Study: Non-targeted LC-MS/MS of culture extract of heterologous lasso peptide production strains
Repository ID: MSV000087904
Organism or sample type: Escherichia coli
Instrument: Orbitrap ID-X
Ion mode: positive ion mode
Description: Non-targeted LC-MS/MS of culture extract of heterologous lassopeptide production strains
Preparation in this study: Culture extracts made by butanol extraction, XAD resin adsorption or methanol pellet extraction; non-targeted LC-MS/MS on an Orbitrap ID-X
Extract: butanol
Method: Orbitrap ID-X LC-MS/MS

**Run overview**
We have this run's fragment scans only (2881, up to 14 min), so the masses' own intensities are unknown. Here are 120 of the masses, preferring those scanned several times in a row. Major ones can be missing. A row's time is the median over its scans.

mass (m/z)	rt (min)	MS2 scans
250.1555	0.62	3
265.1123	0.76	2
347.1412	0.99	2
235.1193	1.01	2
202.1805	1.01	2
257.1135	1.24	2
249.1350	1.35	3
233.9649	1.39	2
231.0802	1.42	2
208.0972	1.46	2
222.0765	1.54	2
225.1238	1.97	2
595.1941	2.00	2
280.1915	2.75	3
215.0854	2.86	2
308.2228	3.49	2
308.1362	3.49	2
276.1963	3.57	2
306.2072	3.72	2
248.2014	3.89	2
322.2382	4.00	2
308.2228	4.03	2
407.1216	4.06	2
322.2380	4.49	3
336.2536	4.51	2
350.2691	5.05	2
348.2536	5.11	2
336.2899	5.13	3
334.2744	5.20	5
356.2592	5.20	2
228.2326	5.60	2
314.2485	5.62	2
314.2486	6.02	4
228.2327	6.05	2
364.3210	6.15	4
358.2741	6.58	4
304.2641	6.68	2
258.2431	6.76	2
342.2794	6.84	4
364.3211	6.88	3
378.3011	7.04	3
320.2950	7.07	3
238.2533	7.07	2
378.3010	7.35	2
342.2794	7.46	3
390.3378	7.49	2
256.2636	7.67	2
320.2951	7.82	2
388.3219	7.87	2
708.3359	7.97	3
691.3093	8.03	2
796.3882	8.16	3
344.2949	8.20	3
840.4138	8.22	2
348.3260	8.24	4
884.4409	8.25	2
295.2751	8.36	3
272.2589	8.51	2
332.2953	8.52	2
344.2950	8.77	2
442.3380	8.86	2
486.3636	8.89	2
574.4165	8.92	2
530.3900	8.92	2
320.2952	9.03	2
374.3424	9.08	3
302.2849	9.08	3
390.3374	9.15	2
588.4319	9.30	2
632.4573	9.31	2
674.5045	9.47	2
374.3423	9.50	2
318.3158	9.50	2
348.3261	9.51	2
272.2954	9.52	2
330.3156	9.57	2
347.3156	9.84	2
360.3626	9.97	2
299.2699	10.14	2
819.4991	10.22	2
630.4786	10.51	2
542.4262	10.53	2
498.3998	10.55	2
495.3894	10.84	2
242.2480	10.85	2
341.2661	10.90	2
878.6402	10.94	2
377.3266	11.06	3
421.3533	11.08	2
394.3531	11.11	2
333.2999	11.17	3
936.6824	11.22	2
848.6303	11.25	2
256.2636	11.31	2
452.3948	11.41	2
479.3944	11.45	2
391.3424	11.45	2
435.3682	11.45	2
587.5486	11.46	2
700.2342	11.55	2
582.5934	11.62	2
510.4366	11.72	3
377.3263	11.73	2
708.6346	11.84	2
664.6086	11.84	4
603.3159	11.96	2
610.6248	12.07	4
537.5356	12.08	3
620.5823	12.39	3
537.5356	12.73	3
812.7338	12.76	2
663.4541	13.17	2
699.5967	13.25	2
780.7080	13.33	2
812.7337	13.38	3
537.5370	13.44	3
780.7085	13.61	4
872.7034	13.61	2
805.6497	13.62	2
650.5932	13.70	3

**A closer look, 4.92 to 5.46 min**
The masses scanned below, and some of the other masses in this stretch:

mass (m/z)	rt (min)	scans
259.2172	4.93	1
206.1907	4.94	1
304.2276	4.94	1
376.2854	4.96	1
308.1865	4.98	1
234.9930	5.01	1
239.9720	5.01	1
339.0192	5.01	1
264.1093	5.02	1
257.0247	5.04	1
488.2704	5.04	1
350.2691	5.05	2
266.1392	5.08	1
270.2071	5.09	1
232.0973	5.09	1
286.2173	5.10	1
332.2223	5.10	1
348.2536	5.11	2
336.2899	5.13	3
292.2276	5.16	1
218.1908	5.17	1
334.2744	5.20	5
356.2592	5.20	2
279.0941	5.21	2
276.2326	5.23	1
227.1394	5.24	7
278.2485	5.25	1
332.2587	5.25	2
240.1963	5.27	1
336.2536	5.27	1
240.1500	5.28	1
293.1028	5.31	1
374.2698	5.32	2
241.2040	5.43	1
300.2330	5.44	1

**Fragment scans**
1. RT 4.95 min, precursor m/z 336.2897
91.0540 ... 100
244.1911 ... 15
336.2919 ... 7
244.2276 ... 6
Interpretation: Ion formula C21H38NO2+; adduct and structure open. Estimated probability 0.99.
Peak formulas, by exact mass: m/z 91.0540 C7H7+; m/z 244.2276 C14H30NO2+; m/z 336.2919 C21H38NO2+ precursor

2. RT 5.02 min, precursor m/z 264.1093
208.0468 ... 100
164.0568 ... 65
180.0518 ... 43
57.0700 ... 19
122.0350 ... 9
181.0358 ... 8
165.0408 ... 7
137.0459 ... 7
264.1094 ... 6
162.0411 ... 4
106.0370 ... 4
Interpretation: Likely formula C11H13N5O3 ([M+H]+, ion C11H14N5O3+). Estimated probability 1.00. Class: Pteridines and derivatives.
Peak formulas, by exact mass: m/z 57.0700 C4H9+; m/z 122.0350 C5H4N3O+; m/z 137.0459 C5H5N4O+; m/z 164.0568 C6H6N5O+; m/z 165.0408 C6H5N4O2+; m/z 180.0518 C6H6N5O2+; m/z 181.0358 C6H5N4O3+; m/z 208.0468 C7H6N5O3+; m/z 264.1094 C11H14N5O3+ precursor

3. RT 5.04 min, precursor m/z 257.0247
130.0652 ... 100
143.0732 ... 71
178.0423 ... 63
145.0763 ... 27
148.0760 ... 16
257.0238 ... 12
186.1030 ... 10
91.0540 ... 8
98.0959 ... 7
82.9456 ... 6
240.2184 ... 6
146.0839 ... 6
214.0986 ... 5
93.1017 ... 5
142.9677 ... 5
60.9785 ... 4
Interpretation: Tentative composition C11H11Cl2N2O+. Estimated probability 0.84.
Peak formulas, by exact mass: m/z 82.9456 CHCl2+; m/z 91.0540 C7H7+; m/z 130.0652 C9H8N+; m/z 143.0732 C10H9N+•; m/z 145.0763 C9H9N2+; m/z 148.0760 C9H10NO+; m/z 178.0423 C10H9ClN+; m/z 257.0238 C11H11Cl2N2O+ precursor

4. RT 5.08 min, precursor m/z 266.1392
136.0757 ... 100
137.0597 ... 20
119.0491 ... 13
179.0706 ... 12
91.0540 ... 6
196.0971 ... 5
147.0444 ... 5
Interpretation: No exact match. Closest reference: Tyr-C4:0, CCCC(=O)NC(Cc1ccc(O)cc1)C(=O)O ([M+H]+ 252.1230), shifted by +14.0157 (+CH2). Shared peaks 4, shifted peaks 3. So [M+H]+ of C14H19NO4. Probably one more CH2 (methylated form or homolog); the site is not known.
Peak formulas, by exact mass: m/z 91.0540 C7H7+; m/z 119.0491 C8H7O+; m/z 136.0757 C8H10NO+; m/z 137.0597 C8H9O2+; m/z 147.0444 C9H7O2+; m/z 179.0706 C10H11O3+; m/z 196.0971 C10H14NO3+

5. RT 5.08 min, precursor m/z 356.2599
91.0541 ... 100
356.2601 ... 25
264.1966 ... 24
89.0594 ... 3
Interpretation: Tentative composition C23H34NO2+. Estimated probability 0.71.
Peak formulas, by exact mass: m/z 91.0541 C7H7+; m/z 356.2601 C23H34NO2+ precursor

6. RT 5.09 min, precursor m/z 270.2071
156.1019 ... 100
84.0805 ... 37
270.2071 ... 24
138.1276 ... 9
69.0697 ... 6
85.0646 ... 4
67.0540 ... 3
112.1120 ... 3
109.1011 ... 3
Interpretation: Likely formula C15H27NO3 ([M+H]+, ion C15H28NO3+). Estimated probability 0.91.
Peak formulas, by exact mass: m/z 69.0697 C5H9+; m/z 84.0805 C5H10N+; m/z 85.0646 C5H9O+; m/z 138.1276 C9H16N+; m/z 156.1019 C8H14NO2+; m/z 270.2071 C15H28NO3+ precursor

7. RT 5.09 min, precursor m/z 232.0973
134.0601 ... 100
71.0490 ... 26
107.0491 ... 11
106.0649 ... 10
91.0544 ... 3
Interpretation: Ion formula C13H14NO3+; adduct and structure open. Estimated probability 0.99.
Peak formulas, by exact mass: m/z 71.0490 C4H7O+; m/z 106.0649 C7H8N+; m/z 107.0491 C7H7O+; m/z 134.0601 C8H8NO+

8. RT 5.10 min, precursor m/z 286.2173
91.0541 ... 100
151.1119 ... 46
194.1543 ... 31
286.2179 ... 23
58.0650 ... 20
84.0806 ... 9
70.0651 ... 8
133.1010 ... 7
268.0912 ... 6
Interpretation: Likely formula C19H28NO ([M]+, ion C19H28NO+). Estimated probability 0.72.
Peak formulas, by exact mass: m/z 58.0650 C3H8N+; m/z 70.0651 C4H8N+; m/z 84.0806 C5H10N+; m/z 91.0541 C7H7+; m/z 133.1010 C10H13+; m/z 151.1119 C10H15O+; m/z 194.1543 C12H20NO+; m/z 286.2179 C19H28NO+ precursor

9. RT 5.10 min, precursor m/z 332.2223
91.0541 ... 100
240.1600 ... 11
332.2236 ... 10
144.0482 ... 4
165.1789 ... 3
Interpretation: Ion formula C20H30NO3+; adduct and structure open. Estimated probability 0.99.
Peak formulas, by exact mass: m/z 91.0541 C7H7+; m/z 240.1600 C13H22NO3+; m/z 332.2236 C20H30NO3+ precursor

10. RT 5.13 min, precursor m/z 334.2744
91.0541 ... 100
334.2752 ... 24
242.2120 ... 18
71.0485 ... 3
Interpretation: Ion formula C21H36NO2+; adduct and structure open. Estimated probability 1.00.
Peak formulas, by exact mass: m/z 91.0541 C7H7+; m/z 242.2120 C14H28NO2+; m/z 334.2752 C21H36NO2+ precursor

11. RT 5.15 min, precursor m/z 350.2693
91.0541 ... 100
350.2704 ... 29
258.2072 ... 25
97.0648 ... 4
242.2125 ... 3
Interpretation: Ion formula C21H36NO3+; adduct and structure open. Estimated probability 1.00.
Peak formulas, by exact mass: m/z 91.0541 C7H7+; m/z 97.0648 C6H9O+; m/z 350.2704 C21H36NO3+ precursor

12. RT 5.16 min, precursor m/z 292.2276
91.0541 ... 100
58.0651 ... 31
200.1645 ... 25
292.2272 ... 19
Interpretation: Likely formula C18H30NO2 ([M]+, ion C18H30NO2+). Estimated probability 0.92. Class: Benzene and substituted derivatives.
Possible structures for C18H30NO2 [M]+ (probability): C[N+](C)(CCCCCCCCC(=O)O)Cc1ccccc1 (in silico) (13%); not listed (87%)
Peak formulas, by exact mass: m/z 58.0651 C3H8N+; m/z 91.0541 C7H7+; m/z 200.1645 C11H22NO2+; m/z 292.2272 C18H30NO2+ precursor

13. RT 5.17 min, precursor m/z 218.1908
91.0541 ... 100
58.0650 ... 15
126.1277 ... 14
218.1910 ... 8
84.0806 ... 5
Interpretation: Likely formula C15H24N ([M]+, ion C15H24N+). Estimated probability 0.87. Class: Benzene and substituted derivatives.
Possible structures for C15H24N [M]+ (probability): C=CCCCC[N+](C)(C)Cc1ccccc1 (in silico) (10%); C[N+]1(Cc2ccccc2)CCCCCCC1 (in silico) (3%); not listed (87%)
Peak formulas, by exact mass: m/z 58.0650 C3H8N+; m/z 84.0806 C5H10N+; m/z 91.0541 C7H7+; m/z 126.1277 C8H16N+; m/z 218.1910 C15H24N+ precursor

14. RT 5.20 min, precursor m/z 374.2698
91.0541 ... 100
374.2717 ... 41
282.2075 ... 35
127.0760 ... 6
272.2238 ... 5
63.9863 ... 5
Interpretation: Ion formula C23H36NO3+; adduct and structure open. Another ion of the same compound would help confirm this. Estimated probability 0.96.
Peak formulas, by exact mass: m/z 91.0541 C7H7+; m/z 127.0760 C7H11O2+; m/z 374.2717 C23H36NO3+ precursor

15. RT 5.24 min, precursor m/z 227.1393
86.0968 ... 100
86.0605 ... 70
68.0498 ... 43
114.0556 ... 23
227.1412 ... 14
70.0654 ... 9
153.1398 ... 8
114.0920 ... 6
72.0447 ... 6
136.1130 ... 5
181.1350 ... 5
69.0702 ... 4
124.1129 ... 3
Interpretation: C11H18N2O3, [M+H]+: cyclo(L-Leu-L-4-Hyp) or an isomer (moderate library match). C1(=O)C(CC(C)C)NC(=O)C2CC(O)CN12.
Peak formulas, by exact mass: m/z 68.0498 C4H6N+; m/z 69.0702 C5H9+; m/z 70.0654 C4H8N+; m/z 72.0447 C3H6NO+; m/z 86.0605 C4H8NO+; m/z 86.0968 C5H12N+; m/z 114.0556 C5H8NO2+; m/z 114.0920 C6H12NO+; m/z 124.1129 C8H14N+; m/z 227.1412 C11H19N2O3+ precursor

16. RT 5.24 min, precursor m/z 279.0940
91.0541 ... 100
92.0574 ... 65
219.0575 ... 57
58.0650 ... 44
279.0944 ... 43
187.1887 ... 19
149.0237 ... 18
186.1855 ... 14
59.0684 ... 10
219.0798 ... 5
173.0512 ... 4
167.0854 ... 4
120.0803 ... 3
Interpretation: Ion formula C18H16OP+; adduct and structure open. Much of the strong signal is not assigned to this ion.

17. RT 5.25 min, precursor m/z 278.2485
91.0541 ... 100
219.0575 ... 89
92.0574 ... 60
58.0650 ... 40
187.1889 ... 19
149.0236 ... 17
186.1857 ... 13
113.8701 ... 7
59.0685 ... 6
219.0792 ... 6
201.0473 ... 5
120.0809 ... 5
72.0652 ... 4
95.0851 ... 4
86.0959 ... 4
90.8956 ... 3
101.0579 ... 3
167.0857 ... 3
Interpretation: Likely formula C18H32NO ([M]+, ion C18H32NO+). Much of the strong signal is not assigned to this ion.

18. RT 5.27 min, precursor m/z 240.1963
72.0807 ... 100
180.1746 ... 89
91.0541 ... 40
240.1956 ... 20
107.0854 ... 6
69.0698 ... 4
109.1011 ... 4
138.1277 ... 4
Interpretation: Ion formula C14H26NO2+; adduct and structure open. Estimated probability 1.00.
Peak formulas, by exact mass: m/z 69.0698 C5H9+; m/z 72.0807 C4H10N+; m/z 91.0541 C7H7+; m/z 107.0854 C8H11+; m/z 109.1011 C8H13+; m/z 180.1746 C12H22N+; m/z 240.1956 C14H26NO2+ precursor

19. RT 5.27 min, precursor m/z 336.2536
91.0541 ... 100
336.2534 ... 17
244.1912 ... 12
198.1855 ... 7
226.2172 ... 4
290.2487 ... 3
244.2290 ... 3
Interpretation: Ion formula C20H34NO3+; adduct and structure open. Estimated probability 1.00.
Peak formulas, by exact mass: m/z 91.0541 C7H7+; m/z 198.1855 C12H24NO+; m/z 244.1912 C13H26NO3+; m/z 336.2534 C20H34NO3+ precursor

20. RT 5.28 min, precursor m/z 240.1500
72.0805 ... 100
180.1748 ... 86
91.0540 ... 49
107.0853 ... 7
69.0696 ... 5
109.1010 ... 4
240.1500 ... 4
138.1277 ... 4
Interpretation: Tentative composition C15H18N3+. Estimated probability 0.81.
Peak formulas, by exact mass: m/z 69.0696 C5H9+; m/z 72.0805 C4H10N+; m/z 91.0540 C7H7+; m/z 107.0853 C8H11+; m/z 109.1010 C8H13+; m/z 240.1500 C15H18N3+ precursor

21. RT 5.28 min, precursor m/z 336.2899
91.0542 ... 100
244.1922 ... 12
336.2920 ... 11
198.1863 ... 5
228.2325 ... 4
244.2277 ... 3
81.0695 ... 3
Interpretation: Ion formula C21H38NO2+; adduct and structure open. Estimated probability 0.99.
Peak formulas, by exact mass: m/z 91.0542 C7H7+; m/z 228.2325 C14H30NO+; m/z 336.2920 C21H38NO2+ precursor

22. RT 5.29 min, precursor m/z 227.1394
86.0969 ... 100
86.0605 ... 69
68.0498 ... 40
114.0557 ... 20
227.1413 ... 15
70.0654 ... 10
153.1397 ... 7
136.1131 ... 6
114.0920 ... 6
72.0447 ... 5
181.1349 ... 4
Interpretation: [M+H]+ of C11H18N2O3; probably cyclo(L-Leu-L-4-Hyp), CC(C)CC1NC(=O)C2CC(O)CN2C1=O or a near isomer. Estimated probability 0.71. Class: Carboxylic acids and derivatives.
Possible structures for C11H18N2O3 [M+H]+ (probability): cyclo(L-Leu-L-4-Hyp), CC(C)CC1NC(=O)C2CC(O)CN2C1=O (43%); CC(C)CC1NC(=O)C2C(O)CCN2C1=O (26%); CCC(C)C1NC(=O)C2C(O)CCN2C1=O (5%); CCC(C)C1NC(=O)C2CCC(O)N2C1=O (4%); CC(C)CC1N=C(O)C2CCC(O)N2C1=O (3%); not listed (19%)
Peak formulas, by exact mass: m/z 68.0498 C4H6N+; m/z 70.0654 C4H8N+; m/z 72.0447 C3H6NO+; m/z 86.0605 C4H8NO+; m/z 86.0969 C5H12N+; m/z 114.0557 C5H8NO2+; m/z 114.0920 C6H12NO+; m/z 227.1413 C11H19N2O3+ precursor

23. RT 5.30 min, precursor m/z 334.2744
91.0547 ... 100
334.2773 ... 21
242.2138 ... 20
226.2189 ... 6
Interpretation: Likely formula C21H36NO2 ([M]+, ion C21H36NO2+). Estimated probability 0.93.
Possible structures for C21H36NO2 [M]+ (probability): C[N+](C)(CCCCCCCCCCCC(=O)O)Cc1ccccc1 (in silico) (23%); not listed (77%)
Peak formulas, by exact mass: m/z 91.0547 C7H7+; m/z 334.2773 C21H36NO2+ precursor

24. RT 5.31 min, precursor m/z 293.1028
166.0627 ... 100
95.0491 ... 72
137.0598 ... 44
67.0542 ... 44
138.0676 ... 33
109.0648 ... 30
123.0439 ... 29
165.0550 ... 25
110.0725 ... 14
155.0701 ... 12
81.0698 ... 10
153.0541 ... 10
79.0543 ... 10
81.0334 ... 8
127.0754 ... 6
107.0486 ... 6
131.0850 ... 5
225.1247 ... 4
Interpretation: Tentative composition C15H17O6+. Estimated probability 0.81.
Possible structures for C15H16O6 [M+H]+ (probability): COc1cc(O)c2c(c1)OC1C(C2)OC2(C)OC(=O)CC12 (11%); COc1cc(C2OOC3(C)C=CC(=O)CC3O2)ccc1O (3%); not listed (86%)
Peak formulas, by exact mass: m/z 67.0542 C5H7+; m/z 79.0543 C6H7+; m/z 81.0334 C5H5O+; m/z 81.0698 C6H9+; m/z 95.0491 C6H7O+; m/z 107.0486 C7H7O+; m/z 109.0648 C7H9O+; m/z 123.0439 C7H7O2+; m/z 127.0754 C7H11O2+; m/z 131.0850 C10H11+; m/z 137.0598 C8H9O2+; m/z 138.0676 C8H10O2+•; m/z 153.0541 C8H9O3+; m/z 155.0701 C8H11O3+; m/z 165.0550 C9H9O3+; m/z 166.0627 C9H10O3+•

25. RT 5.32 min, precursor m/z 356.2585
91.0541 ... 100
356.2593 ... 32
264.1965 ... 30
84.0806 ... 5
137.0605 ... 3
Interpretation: Tentative composition C23H34NO2+. Estimated probability 0.77. Class: Benzene and substituted derivatives.
Possible structures for C23H34NO2 [M]+ (probability): CC(C)(C)c1ccc(OCCOCC[N+](C)(C)Cc2ccccc2)cc1 (19%); not listed (81%)
Peak formulas, by exact mass: m/z 84.0806 C5H10N+; m/z 91.0541 C7H7+; m/z 356.2593 C23H34NO2+ precursor

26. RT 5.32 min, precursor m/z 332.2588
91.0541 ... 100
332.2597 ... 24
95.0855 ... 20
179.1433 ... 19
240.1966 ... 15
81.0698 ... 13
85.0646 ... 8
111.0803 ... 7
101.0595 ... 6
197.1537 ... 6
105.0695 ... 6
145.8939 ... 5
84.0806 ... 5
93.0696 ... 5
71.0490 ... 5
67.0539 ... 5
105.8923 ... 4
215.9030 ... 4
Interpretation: Ion formula C21H34NO2+; adduct and structure open. Estimated probability 0.99.
Peak formulas, by exact mass: m/z 67.0539 C5H7+; m/z 71.0490 C4H7O+; m/z 81.0698 C6H9+; m/z 84.0806 C5H10N+; m/z 85.0646 C5H9O+; m/z 91.0541 C7H7+; m/z 93.0696 C7H9+; m/z 95.0855 C7H11+; m/z 101.0595 C5H9O2+; m/z 105.0695 C8H9+; m/z 111.0803 C7H11O+; m/z 179.1433 C12H19O+; m/z 197.1537 C12H21O2+; m/z 332.2597 C21H34NO2+ precursor

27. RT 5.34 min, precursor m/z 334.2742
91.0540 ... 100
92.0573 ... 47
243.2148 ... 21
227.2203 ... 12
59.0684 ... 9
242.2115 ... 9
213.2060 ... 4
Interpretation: Likely formula C21H36NO2 ([M]+, ion C21H36NO2+). Estimated probability 0.88.
Possible structures for C21H36NO2 [M]+ (probability): C[N+](C)(CCCCCCCCCCCC(=O)O)Cc1ccccc1 (in silico) (23%); not listed (77%)
Peak formulas, by exact mass: m/z 91.0540 C7H7+; m/z 242.2115 C14H28NO2+

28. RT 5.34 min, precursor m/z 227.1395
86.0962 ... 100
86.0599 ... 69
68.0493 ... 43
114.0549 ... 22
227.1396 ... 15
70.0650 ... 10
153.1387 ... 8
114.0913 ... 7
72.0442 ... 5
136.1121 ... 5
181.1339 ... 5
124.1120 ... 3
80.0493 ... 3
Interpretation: Formula C11H18N2O3, ion [M+H]+. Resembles cyclo(L-Leu-L-4-Hyp) (CC(C)CC1NC(=O)C2CC(O)CN2C1=O) but not peak for peak; possibly an isomer. Class: Organic acids and derivatives > Carboxylic acids and derivatives.
Peak formulas, by exact mass: m/z 68.0493 C4H6N+; m/z 70.0650 C4H8N+; m/z 72.0442 C3H6NO+; m/z 80.0493 C5H6N+; m/z 86.0599 C4H8NO+; m/z 86.0962 C5H12N+; m/z 114.0549 C5H8NO2+; m/z 114.0913 C6H12NO+; m/z 124.1120 C8H14N+; m/z 136.1121 C9H14N+; m/z 153.1387 C9H17N2+; m/z 181.1339 C10H17N2O+; m/z 227.1396 C11H19N2O3+ precursor

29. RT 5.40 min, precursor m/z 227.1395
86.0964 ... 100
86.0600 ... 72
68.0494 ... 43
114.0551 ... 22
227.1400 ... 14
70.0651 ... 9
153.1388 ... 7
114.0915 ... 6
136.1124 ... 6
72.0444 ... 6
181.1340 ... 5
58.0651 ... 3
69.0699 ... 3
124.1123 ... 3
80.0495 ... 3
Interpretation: C11H18N2O3, [M+H]+: cyclo(L-Leu-L-4-Hyp) or an isomer (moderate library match). CC(C)CC1NC(=O)C2CC(O)CN2C1=O.
Peak formulas, by exact mass: m/z 58.0651 C3H8N+; m/z 68.0494 C4H6N+; m/z 69.0699 C5H9+; m/z 70.0651 C4H8N+; m/z 72.0444 C3H6NO+; m/z 80.0495 C5H6N+; m/z 86.0600 C4H8NO+; m/z 86.0964 C5H12N+; m/z 114.0551 C5H8NO2+; m/z 114.0915 C6H12NO+; m/z 124.1123 C8H14N+; m/z 136.1124 C9H14N+; m/z 153.1388 C9H17N2+; m/z 181.1340 C10H17N2O+; m/z 227.1400 C11H19N2O3+ precursor

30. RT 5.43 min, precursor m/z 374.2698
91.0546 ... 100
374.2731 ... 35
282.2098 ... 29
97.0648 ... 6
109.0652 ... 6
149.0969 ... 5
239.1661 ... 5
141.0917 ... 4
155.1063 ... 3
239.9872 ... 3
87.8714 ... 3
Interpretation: Ion formula C23H36NO3+; adduct and structure open. Estimated probability 0.91.
Peak formulas, by exact mass: m/z 91.0546 C7H7+; m/z 97.0648 C6H9O+; m/z 109.0652 C7H9O+

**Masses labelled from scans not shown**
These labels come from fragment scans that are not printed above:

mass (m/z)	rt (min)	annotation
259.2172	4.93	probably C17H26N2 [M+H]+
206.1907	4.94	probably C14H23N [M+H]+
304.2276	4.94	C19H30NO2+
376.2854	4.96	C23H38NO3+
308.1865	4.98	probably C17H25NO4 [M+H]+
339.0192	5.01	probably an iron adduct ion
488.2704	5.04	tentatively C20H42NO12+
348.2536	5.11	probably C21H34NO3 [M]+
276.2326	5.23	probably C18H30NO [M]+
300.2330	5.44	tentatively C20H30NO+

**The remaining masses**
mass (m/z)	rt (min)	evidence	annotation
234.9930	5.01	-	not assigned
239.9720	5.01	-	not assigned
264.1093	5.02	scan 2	probably C11H13N5O3 [M+H]+
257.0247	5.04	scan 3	tentatively C11H11Cl2N2O+
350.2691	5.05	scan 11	C21H36NO3+
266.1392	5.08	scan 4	probably C14H19NO4 [M+H]+
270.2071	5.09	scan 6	probably C15H27NO3 [M+H]+
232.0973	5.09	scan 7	C13H14NO3+
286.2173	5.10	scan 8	probably C19H28NO [M]+
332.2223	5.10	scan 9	C20H30NO3+
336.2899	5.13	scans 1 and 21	C21H38NO2+
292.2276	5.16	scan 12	probably C18H30NO2 [M]+
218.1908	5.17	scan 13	probably C15H24N [M]+
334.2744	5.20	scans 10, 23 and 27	probably C21H36NO2 [M]+
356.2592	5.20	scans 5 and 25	tentatively C23H34NO2+
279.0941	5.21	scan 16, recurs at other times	probably C18H16OP+ (the spectrum may be mixed) (perhaps background, or a peak's tail)
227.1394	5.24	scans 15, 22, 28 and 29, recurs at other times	likely cyclo(L-Leu-L-4-Hyp) or an isomer, C11H18N2O3 [M+H]+ (perhaps background, or a peak's tail)
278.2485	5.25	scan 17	probably C18H32NO [M]+ (the spectrum may be mixed)
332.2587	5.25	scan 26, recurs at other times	C21H34NO2+ (perhaps background, or a peak's tail)
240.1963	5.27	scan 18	C14H26NO2+
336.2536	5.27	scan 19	C20H34NO3+
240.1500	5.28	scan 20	tentatively C15H18N3+
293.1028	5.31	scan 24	tentatively C15H17O6+
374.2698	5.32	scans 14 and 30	probably C23H36NO3+
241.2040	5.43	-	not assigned